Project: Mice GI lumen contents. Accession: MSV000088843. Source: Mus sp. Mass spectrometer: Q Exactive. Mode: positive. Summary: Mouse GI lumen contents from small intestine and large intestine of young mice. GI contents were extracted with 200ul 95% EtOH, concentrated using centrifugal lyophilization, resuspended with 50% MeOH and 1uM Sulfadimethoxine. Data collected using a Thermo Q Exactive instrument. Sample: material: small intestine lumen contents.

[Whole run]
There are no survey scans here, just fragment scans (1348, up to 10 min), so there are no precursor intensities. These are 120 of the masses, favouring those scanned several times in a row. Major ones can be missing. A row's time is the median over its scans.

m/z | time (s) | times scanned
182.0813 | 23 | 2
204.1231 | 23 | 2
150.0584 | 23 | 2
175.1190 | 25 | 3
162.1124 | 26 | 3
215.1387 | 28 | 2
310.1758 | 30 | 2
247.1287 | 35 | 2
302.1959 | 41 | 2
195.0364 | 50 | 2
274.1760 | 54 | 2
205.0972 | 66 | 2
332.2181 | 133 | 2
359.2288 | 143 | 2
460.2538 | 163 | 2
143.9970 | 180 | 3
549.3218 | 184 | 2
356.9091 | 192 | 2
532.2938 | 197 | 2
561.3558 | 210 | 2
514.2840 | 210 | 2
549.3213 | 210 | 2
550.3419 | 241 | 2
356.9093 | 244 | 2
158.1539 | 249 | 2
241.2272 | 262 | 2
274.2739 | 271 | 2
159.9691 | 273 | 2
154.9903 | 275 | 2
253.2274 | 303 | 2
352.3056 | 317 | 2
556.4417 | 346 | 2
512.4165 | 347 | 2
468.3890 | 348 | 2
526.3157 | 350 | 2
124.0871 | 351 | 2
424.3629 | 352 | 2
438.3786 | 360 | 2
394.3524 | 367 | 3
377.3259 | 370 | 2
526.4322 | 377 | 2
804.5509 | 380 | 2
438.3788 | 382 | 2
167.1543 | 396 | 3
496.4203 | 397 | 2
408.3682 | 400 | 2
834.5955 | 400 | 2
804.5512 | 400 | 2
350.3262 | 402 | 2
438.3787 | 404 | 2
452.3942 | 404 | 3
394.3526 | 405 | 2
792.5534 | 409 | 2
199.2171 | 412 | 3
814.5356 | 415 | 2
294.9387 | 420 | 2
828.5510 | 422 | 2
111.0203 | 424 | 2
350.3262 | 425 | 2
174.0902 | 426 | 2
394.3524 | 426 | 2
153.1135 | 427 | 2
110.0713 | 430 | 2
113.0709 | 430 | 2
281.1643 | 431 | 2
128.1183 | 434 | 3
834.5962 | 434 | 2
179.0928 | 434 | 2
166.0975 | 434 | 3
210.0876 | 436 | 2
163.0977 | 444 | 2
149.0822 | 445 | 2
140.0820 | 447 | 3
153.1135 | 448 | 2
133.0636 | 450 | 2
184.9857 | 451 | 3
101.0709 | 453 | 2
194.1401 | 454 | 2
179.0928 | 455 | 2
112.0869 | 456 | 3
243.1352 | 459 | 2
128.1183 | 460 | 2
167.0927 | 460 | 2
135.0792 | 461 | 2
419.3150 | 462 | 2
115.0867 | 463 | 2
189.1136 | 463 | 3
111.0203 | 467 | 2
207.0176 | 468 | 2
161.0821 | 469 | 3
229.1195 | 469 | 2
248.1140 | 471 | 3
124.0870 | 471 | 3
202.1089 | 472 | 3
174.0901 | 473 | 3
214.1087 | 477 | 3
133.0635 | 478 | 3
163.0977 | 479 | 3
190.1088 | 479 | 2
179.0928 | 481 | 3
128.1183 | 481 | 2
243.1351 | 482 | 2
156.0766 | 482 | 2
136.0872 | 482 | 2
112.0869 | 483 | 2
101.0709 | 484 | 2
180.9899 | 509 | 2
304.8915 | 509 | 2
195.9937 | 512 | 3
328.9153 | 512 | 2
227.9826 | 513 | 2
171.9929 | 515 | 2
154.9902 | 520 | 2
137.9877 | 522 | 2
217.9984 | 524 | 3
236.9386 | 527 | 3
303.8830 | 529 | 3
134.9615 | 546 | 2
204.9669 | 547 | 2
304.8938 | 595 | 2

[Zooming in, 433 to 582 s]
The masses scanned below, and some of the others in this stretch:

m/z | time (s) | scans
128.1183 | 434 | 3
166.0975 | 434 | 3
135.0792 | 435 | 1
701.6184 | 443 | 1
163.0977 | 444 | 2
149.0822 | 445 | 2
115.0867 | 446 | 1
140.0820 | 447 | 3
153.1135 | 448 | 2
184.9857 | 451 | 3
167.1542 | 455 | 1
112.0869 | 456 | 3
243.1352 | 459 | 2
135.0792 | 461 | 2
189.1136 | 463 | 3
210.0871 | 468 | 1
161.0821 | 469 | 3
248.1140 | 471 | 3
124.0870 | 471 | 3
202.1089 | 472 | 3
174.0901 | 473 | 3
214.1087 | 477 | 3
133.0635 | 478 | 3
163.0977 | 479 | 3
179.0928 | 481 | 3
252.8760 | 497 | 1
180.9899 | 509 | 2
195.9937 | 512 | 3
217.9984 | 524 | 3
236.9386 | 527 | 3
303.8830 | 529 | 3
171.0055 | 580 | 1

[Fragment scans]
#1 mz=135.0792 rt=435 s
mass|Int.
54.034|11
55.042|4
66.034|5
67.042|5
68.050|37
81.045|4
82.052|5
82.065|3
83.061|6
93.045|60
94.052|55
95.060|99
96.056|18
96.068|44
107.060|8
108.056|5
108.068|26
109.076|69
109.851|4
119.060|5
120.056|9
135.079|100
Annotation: Mass differences fit HCN to 108.068. Low-mass fragments fit 120.056 C6H6N3+, 107.060 C6H7N2+, 96.056 C4H6N3+, 95.060 C5H7N2+, 93.045 C5H5N2+, 68.050 C4H6N+, 66.034 C4H4N+. No confident formula. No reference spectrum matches.

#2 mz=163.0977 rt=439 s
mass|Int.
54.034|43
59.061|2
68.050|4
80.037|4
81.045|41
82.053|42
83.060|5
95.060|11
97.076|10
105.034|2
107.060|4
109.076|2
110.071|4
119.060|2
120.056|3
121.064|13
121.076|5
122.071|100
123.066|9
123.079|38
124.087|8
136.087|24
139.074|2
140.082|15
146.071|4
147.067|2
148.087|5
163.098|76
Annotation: Composition C8H11N4+; not identified further. Estimated probability 1.00.
Peak formulas, by exact mass:
163.098 C8H11N4+ (precursor)
146.071 C8H8N3+
136.087 C7H10N3+
124.087 C6H10N3+
123.079 C6H9N3+•
123.066 C5H7N4+
122.071 C6H8N3+
121.076 C7H9N2+
121.064 C6H7N3+•
97.076 C5H9N2+
95.060 C5H7N2+
83.060 C4H7N2+
81.045 C4H5N2+
54.034 C3H4N+

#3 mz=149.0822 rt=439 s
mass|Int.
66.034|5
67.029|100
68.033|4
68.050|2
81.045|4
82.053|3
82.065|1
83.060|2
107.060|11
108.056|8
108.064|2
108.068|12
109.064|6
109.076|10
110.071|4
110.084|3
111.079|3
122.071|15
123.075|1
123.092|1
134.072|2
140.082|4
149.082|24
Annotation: Composition C7H9N4+; not identified further. Estimated probability 1.00.
Peak formulas, by exact mass:
149.082 C7H9N4+ (precursor)
122.071 C6H8N3+
109.076 C6H9N2+
108.068 C6H8N2+•
108.056 C5H6N3+
107.060 C6H7N2+
67.029 C3H3N2+
66.034 C4H4N+

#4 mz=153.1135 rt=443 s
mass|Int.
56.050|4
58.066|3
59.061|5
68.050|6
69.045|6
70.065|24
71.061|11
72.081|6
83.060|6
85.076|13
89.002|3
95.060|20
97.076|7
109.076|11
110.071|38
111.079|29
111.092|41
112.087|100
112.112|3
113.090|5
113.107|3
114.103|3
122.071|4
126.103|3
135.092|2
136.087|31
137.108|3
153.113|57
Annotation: Composition C7H13N4+; not identified further. Estimated probability 1.00.
Peak formulas, by exact mass:
153.113 C7H13N4+ (precursor)
136.087 C7H10N3+
112.087 C5H10N3+
111.092 C6H11N2+
110.071 C5H8N3+
109.076 C6H9N2+
97.076 C5H9N2+
95.060 C5H7N2+
85.076 C4H9N2+
83.060 C4H7N2+
72.081 C4H10N+
71.061 C3H7N2+
70.065 C4H8N+
69.045 C3H5N2+
68.050 C4H6N+
59.061 C2H7N2+
56.050 C3H6N+

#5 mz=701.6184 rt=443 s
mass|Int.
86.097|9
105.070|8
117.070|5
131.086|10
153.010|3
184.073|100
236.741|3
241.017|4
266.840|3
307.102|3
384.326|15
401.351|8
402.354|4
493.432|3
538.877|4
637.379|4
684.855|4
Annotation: Low-mass fragments fit 131.086 C10H11+, 105.070 C8H9+, 86.097 C5H12N+. No confident formula. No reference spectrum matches.

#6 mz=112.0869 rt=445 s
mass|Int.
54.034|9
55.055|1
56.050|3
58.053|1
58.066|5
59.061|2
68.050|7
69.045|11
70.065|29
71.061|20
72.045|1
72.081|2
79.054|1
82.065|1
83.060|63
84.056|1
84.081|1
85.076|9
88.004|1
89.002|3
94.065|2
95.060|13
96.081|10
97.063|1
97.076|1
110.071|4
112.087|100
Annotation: Composition C5H10N3+; not identified further. Estimated probability 1.00.
Peak formulas, by exact mass:
112.087 C5H10N3+ (precursor)
95.060 C5H7N2+
85.076 C4H9N2+
83.060 C4H7N2+
71.061 C3H7N2+
70.065 C4H8N+
69.045 C3H5N2+
68.050 C4H6N+
58.066 C3H8N+
56.050 C3H6N+
54.034 C3H4N+

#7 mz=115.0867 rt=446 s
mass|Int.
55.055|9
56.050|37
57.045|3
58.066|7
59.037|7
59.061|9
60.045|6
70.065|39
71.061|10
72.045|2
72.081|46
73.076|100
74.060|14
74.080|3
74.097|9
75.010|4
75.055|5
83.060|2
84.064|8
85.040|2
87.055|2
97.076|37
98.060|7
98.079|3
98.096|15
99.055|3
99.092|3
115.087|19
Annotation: Likely formula C5H10N2O ([M+H]+, ion C5H11N2O+). Estimated probability 0.90.
Peak formulas, by exact mass:
115.087 C5H11N2O+ (precursor)
98.060 C5H8NO+
97.076 C5H9N2+
75.055 C2H7N2O+
74.060 C3H8NO+
73.076 C3H9N2+
72.081 C4H10N+
71.061 C3H7N2+
70.065 C4H8N+
60.045 C2H6NO+
59.061 C2H7N2+
58.066 C3H8N+
56.050 C3H6N+
55.055 C4H7+

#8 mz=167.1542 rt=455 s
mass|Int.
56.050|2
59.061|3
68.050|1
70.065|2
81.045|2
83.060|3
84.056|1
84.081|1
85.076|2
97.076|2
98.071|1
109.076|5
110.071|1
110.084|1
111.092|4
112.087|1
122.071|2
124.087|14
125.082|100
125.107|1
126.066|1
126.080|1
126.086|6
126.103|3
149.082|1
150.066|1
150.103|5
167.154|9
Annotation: Tentative composition C10H19N2+. This spectrum alone may not be enough to confirm it. Some main peaks are unassigned, so the spectrum may be mixed.

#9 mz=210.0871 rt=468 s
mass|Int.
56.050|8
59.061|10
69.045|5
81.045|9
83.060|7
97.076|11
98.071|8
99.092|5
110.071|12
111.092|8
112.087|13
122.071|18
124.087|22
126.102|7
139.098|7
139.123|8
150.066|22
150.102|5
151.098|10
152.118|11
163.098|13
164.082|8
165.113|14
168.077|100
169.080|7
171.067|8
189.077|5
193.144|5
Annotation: Tentative composition C9H12N3O3+. Estimated probability 0.85.
Peak formulas, by exact mass:
168.077 C7H10N3O2+
164.082 C8H10N3O+
150.066 C7H8N3O+
126.102 C6H12N3+
124.087 C6H10N3+
122.071 C6H8N3+
112.087 C5H10N3+
111.092 C6H11N2+
110.071 C5H8N3+
98.071 C4H8N3+
97.076 C5H9N2+
83.060 C4H7N2+
81.045 C4H5N2+
69.045 C3H5N2+
59.061 C2H7N2+
56.050 C3H6N+

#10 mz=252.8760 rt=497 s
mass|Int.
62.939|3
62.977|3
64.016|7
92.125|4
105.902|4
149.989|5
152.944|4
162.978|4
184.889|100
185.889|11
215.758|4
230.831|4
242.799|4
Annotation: Likely inorganic or metal-containing ion. Estimated probability 0.80.

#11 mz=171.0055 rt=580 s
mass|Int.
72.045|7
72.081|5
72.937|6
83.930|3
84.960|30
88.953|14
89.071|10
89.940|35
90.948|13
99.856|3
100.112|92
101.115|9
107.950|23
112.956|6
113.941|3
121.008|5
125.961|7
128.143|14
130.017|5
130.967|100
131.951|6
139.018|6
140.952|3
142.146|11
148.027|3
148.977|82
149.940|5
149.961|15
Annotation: Likely inorganic or metal-containing ion. Estimated probability 0.80.

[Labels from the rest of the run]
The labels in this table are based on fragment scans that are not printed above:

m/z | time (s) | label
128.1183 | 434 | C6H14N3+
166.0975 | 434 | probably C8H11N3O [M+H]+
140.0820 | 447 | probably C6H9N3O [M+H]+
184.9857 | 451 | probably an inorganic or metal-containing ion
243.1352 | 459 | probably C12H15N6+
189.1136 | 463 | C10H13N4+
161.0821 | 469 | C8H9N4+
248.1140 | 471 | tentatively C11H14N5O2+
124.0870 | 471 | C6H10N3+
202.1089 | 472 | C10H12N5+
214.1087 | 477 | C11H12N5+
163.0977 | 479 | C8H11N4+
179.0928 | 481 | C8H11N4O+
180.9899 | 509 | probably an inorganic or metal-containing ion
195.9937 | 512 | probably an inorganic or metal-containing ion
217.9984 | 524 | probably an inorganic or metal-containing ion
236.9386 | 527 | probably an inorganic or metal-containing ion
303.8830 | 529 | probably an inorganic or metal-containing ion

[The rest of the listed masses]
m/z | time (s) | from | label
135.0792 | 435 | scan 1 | unlabelled
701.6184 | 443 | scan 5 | unlabelled
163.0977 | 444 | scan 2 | C8H11N4+
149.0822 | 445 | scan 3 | C7H9N4+
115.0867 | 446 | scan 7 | probably C5H10N2O [M+H]+
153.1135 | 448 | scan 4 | C7H13N4+
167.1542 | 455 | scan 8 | tentatively C10H19N2+ (the spectrum may be mixed)
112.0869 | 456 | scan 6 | C5H10N3+
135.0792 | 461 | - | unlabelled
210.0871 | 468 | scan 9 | tentatively C9H12N3O3+
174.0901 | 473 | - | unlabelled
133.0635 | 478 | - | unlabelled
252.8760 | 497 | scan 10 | probably an inorganic or metal-containing ion
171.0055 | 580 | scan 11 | probably an inorganic or metal-containing ion